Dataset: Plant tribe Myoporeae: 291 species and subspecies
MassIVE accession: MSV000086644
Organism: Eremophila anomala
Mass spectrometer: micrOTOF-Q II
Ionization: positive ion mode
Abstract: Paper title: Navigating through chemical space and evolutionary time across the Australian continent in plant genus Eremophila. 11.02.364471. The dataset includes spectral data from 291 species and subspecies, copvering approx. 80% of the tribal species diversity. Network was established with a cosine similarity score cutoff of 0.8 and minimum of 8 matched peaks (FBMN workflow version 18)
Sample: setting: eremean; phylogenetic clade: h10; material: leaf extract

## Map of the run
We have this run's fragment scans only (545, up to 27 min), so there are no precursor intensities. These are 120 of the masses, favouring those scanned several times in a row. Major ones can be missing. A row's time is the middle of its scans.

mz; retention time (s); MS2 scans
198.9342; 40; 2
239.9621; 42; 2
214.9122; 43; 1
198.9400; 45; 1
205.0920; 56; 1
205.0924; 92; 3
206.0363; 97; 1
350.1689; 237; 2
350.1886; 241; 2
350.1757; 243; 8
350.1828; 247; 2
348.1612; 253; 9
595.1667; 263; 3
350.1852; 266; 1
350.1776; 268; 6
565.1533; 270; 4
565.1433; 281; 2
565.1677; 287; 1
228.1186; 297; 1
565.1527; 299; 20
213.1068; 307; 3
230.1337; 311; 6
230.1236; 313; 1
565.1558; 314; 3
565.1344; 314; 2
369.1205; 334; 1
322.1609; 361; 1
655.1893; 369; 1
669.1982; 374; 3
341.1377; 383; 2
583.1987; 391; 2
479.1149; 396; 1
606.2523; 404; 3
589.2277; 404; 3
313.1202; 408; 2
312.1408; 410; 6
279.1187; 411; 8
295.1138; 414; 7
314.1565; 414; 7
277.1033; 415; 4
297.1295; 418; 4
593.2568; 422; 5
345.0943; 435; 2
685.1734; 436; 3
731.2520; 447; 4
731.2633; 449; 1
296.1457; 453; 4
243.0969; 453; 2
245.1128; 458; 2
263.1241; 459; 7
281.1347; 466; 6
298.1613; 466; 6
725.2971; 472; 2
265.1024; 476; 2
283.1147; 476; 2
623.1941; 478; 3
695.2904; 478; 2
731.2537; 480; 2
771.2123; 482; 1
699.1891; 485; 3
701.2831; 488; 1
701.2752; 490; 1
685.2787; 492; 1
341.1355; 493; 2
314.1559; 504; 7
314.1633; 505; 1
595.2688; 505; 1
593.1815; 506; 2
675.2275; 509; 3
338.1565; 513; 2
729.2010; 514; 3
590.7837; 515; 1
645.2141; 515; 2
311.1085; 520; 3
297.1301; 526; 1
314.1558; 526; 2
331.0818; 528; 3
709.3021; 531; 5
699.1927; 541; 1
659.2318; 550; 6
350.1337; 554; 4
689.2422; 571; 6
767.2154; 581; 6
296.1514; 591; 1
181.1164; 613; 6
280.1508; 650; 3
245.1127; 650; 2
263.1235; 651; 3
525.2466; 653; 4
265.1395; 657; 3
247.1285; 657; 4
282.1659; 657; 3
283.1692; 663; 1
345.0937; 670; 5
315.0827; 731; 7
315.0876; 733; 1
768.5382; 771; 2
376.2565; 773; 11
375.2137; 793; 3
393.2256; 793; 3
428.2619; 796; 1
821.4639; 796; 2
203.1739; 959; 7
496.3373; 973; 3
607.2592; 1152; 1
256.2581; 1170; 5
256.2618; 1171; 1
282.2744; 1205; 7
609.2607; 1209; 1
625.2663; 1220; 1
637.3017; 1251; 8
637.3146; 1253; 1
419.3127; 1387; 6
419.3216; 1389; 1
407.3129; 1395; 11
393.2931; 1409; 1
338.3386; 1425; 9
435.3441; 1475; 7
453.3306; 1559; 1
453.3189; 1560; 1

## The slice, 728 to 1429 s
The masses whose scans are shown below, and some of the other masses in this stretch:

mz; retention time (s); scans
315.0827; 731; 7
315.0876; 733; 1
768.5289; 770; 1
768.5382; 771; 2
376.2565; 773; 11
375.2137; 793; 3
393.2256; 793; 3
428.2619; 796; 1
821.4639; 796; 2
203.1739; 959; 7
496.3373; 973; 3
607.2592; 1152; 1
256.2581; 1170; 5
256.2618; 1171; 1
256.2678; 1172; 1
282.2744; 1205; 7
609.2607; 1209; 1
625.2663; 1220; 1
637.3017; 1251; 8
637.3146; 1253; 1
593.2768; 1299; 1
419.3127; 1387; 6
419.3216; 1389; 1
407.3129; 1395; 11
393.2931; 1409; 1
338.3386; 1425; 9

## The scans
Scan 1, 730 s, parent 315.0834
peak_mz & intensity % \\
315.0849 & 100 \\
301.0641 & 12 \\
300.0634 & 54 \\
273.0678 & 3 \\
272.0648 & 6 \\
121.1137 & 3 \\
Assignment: Reads as metal adduct ion.

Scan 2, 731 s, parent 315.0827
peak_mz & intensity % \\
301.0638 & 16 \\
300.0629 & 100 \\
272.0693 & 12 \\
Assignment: Reads as metal adduct ion.

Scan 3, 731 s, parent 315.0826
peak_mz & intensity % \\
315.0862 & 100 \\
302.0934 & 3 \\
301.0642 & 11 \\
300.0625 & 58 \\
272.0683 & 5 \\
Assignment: Reads as metal adduct ion.

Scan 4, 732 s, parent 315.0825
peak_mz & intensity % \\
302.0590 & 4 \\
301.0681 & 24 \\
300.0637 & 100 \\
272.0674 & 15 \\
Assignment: Reads as metal adduct ion.

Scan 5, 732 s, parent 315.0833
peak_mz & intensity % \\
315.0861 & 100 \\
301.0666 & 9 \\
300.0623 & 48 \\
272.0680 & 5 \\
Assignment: Reads as metal adduct ion.

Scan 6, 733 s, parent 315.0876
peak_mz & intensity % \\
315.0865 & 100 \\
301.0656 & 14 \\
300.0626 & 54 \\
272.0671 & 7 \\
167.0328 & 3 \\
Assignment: Ion formula probably C17H15O6+.
Structure candidates, most likely first:
- Pectolinarigenin, COc1ccc(-c2cc(=O)c3c(O)c(OC)c(O)cc3o2)cc1 as [M+H]+: 0.07
- Rosinidin, COc1cc(-c2oc3cc(=[O+]C)cc(O)c-3cc2O)ccc1O as [M]+: 0.05
- Ermanin, COc1ccc(-c2oc3cc(O)cc(O)c3c(=O)c2OC)cc1 as [M+H]+: 0.04
- other: 0.84
Assigned peaks:
- 167.0328 C8H7O4+
- 315.0865 precursor

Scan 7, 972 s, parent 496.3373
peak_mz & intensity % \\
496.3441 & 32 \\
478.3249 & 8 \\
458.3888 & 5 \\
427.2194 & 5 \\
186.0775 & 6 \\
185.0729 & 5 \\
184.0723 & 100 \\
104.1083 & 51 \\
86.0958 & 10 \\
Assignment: Ion formula C24H51NO7P+; adduct and structure open. Class: Glycerophospholipids.
Assigned peaks:
- 86.0958 C5H12N+
- 104.1083 C5H14NO+
- 184.0723 C5H15NO4P+
- 478.3249 C24H49NO6P+ loss of H2O
- 496.3441 precursor

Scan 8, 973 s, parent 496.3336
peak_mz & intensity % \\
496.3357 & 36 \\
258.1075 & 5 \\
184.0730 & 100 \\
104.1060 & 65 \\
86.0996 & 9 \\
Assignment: Ion formula C24H51NO7P+; adduct and structure open. Class: Glycerophospholipids.
Assigned peaks:
- 104.1060 C5H14NO+
- 184.0730 C5H15NO4P+
- 258.1075 C8H21NO6P+
- 496.3357 precursor

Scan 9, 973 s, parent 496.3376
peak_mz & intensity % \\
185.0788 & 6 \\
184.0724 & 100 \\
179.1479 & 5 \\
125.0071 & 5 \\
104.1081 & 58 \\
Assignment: Ion formula C24H51NO7P+; adduct and structure open. Class: Glycerophospholipids.
Assigned peaks:
- 104.1081 C5H14NO+
- 184.0724 C5H15NO4P+

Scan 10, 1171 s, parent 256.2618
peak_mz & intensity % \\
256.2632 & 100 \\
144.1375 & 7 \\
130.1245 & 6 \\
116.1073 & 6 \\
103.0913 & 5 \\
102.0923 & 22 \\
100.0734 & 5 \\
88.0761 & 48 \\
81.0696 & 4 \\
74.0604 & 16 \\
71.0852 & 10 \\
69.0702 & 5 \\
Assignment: Tentatively Palmitamide, CCCCCCCCCCCCCCCC(N)=O or a related isomer (C16H33NO, [M+H]+). Class: Fatty Acyls. This scan alone may not settle the call.
Structure candidates for C16H33NO [M+H]+, most likely first:
- Palmitamide, CCCCCCCCCCCCCCCC(N)=O: 0.44
- N-methylpentadecanamide, CCCCCCCCCCCCCCC(=O)NC: 0.04
- other: 0.52
Assigned peaks:
- 69.0702 C5H9+
- 71.0852 C5H11+
- 74.0604 C3H8NO+
- 81.0696 C6H9+
- 88.0761 C4H10NO+
- 102.0923 C5H12NO+
- 116.1073 C6H14NO+
- 144.1375 C8H18NO+
- 256.2632 precursor

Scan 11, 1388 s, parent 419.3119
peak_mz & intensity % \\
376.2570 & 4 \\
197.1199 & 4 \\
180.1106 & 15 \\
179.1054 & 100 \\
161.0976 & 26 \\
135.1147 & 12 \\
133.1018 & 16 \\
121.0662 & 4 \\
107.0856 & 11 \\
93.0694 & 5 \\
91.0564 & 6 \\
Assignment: C26H43O4+; most likely C26H42O4 as [M+H]+. No structure assigned.
Assigned peaks:
- 93.0694 C7H9+
- 107.0856 C8H11+
- 121.0662 C8H9O+
- 133.1018 C10H13+
- 161.0976 C11H13O+
- 179.1054 C11H15O2+

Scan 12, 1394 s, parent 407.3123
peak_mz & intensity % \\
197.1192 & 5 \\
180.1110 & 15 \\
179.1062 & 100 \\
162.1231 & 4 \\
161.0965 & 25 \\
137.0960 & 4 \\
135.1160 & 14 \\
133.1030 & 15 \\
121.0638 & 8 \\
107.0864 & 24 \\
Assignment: C25H43O4+; most likely C25H42O4 as [M+H]+. No structure assigned.
Structure candidates for C25H42O4 [M+H]+, most likely first:
- CCCCCCCCCCCCCC(=O)OC1CC(C)(C)C2=CC(=O)OC2(C)C1 (in silico): 0.21
- other: 0.79
Assigned peaks:
- 107.0864 C8H11+
- 121.0638 C8H9O+
- 135.1160 C10H15+
- 137.0960 C9H13O+
- 161.0965 C11H13O+
- 179.1062 C11H15O2+
- 197.1192 C11H17O3+

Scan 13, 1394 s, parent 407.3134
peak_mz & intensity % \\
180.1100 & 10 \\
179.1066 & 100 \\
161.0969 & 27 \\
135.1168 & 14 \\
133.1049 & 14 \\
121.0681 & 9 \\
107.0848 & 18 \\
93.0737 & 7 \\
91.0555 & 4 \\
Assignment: C25H43O4+; most likely C25H42O4 as [M+H]+. No structure assigned.
Structure candidates for C25H42O4 [M+H]+, most likely first:
- CCCCCCCCCCCCCC(=O)OC1CC(C)(C)C2=CC(=O)OC2(C)C1 (in silico): 0.21
- other: 0.79
Assigned peaks:
- 91.0555 C7H7+
- 107.0848 C8H11+
- 135.1168 C10H15+
- 161.0969 C11H13O+
- 179.1066 C11H15O2+

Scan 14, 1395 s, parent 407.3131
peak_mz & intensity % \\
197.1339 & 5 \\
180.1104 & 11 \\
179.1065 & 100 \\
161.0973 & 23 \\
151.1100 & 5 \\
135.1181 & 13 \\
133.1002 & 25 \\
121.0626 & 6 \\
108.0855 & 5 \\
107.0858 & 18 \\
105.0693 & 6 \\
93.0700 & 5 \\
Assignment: C25H43O4+; most likely C25H42O4 as [M+H]+. No structure assigned.
Structure candidates for C25H42O4 [M+H]+, most likely first:
- CCCCCCCCCCCCCC(=O)OC1CC(C)(C)C2=CC(=O)OC2(C)C1 (in silico): 0.21
- other: 0.79
Assigned peaks:
- 93.0700 C7H9+
- 105.0693 C8H9+
- 107.0858 C8H11+
- 133.1002 C10H13+
- 135.1181 C10H15+
- 151.1100 C10H15O+
- 161.0973 C11H13O+
- 179.1065 C11H15O2+
- 197.1339 C15H17+

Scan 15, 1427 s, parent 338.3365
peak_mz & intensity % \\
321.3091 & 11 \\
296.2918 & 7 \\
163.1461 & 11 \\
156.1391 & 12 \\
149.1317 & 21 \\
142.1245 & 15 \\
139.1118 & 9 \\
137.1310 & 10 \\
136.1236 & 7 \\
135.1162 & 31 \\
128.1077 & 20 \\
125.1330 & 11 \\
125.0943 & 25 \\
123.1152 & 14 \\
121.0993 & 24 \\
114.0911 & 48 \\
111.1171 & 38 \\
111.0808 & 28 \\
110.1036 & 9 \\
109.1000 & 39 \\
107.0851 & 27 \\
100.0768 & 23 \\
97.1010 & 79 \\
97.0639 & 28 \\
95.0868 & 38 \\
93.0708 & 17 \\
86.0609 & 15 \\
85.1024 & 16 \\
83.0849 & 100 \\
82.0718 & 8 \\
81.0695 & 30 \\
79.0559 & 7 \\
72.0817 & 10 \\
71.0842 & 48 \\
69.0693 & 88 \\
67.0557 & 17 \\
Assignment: Ion formula probably C22H44NO+.
Assigned peaks:
- 67.0557 C5H7+
- 69.0693 C5H9+
- 71.0842 C5H11+
- 72.0817 C4H10N+
- 79.0559 C6H7+
- 81.0695 C6H9+
- 83.0849 C6H11+
- 85.1024 C6H13+
- 86.0609 C4H8NO+
- 93.0708 C7H9+
- 95.0868 C7H11+
- 97.0639 C6H9O+
- 97.1010 C7H13+
- 100.0768 C5H10NO+
- 107.0851 C8H11+
- 109.1000 C8H13+
- 111.0808 C7H11O+
- 111.1171 C8H15+
- 114.0911 C6H12NO+
- 121.0993 C9H13+
- 123.1152 C9H15+
- 125.0943 C8H13O+
- 125.1330 C9H17+
- 128.1077 C7H14NO+
- 135.1162 C10H15+
- 137.1310 C10H17+
- 139.1118 C9H15O+
- 149.1317 C11H17+
- 156.1391 C9H18NO+
- 163.1461 C12H19+
- 296.2918 C19H38NO+ loss of C3H6

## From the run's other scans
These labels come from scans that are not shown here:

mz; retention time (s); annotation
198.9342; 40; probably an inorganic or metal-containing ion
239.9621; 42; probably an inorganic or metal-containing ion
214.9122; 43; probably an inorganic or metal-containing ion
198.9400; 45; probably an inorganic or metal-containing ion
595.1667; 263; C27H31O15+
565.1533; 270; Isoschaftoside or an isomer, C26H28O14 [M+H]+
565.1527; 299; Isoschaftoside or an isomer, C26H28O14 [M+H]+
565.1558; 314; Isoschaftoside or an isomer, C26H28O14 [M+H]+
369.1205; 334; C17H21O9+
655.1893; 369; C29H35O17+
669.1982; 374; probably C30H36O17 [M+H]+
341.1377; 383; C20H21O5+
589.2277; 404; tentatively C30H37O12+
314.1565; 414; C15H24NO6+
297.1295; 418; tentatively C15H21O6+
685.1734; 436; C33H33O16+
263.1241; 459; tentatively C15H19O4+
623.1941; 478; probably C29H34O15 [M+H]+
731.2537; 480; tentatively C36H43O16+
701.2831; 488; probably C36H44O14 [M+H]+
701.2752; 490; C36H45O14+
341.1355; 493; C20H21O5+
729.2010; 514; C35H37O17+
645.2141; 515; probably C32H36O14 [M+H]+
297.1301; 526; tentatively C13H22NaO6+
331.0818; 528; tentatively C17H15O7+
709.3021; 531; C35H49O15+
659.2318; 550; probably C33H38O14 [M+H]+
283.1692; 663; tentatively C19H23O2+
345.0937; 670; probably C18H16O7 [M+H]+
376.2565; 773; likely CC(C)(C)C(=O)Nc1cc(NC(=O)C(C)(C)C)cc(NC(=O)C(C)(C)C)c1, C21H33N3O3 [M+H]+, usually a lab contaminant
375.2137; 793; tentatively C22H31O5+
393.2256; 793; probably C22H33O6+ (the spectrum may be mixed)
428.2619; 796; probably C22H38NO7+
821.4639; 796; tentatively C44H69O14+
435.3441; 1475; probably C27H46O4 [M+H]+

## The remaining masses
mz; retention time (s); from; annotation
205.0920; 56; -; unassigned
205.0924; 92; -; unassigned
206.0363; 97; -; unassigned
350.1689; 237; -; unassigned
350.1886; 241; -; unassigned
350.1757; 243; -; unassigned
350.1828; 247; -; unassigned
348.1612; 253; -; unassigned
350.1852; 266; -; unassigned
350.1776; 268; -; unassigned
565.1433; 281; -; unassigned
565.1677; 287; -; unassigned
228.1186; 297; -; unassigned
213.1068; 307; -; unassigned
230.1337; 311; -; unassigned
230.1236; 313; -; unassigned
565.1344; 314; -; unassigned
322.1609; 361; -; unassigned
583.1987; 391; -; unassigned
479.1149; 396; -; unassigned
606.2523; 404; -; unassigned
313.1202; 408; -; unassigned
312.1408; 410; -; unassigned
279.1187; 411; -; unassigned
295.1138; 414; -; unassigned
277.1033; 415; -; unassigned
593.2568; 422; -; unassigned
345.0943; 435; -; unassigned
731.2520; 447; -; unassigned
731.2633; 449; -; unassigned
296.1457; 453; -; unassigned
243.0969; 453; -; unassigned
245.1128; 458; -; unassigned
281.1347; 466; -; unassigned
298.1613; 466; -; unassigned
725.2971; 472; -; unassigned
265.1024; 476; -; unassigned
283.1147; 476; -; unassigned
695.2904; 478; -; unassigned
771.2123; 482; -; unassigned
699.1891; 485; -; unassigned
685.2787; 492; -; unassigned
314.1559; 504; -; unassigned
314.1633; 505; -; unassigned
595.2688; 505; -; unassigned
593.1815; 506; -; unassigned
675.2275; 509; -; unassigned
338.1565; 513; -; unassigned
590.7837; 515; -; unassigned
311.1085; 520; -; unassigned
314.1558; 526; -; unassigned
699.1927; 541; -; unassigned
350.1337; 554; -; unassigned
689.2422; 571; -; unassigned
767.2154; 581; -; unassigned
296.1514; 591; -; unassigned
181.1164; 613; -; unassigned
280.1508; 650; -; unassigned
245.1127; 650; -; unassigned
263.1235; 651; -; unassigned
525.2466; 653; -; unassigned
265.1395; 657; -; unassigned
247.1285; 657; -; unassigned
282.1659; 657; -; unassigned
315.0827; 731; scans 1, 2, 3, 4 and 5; probably a metal adduct ion
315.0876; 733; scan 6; tentatively C17H15O6+
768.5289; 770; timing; probably [2M+NH4]+ of the molecule that gives 376.2565 (C21H33N3O3), usually a lab contaminant
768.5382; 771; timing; probably [2M+NH4]+ of the molecule that gives 376.2565 (C21H33N3O3), usually a lab contaminant
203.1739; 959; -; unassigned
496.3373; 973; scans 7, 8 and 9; C24H51NO7P+
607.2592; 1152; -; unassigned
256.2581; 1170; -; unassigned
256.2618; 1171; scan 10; tentatively Palmitamide or an isomer, C16H33NO [M+H]+, usually a lab contaminant
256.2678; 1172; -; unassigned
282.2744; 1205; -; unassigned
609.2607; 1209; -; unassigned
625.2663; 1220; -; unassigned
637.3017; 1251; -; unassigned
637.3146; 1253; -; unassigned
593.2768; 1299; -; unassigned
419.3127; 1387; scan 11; probably C26H42O4 [M+H]+
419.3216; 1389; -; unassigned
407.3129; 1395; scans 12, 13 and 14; probably C25H42O4 [M+H]+
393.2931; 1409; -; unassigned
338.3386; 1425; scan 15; tentatively C22H44NO+
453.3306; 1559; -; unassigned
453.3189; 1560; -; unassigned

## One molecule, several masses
- At 773 s, 3 masses probably come from one molecule, likely CC(C)(C)C(=O)Nc1cc(NC(=O)C(C)(C)C)cc(NC(=O)C(C)(C)C)c1 (C21H33N3O3), usually a lab contaminant: 376.2565 [M+H]+, 768.5289 [2M+NH4]+ and 768.5382 [2M+NH4]+.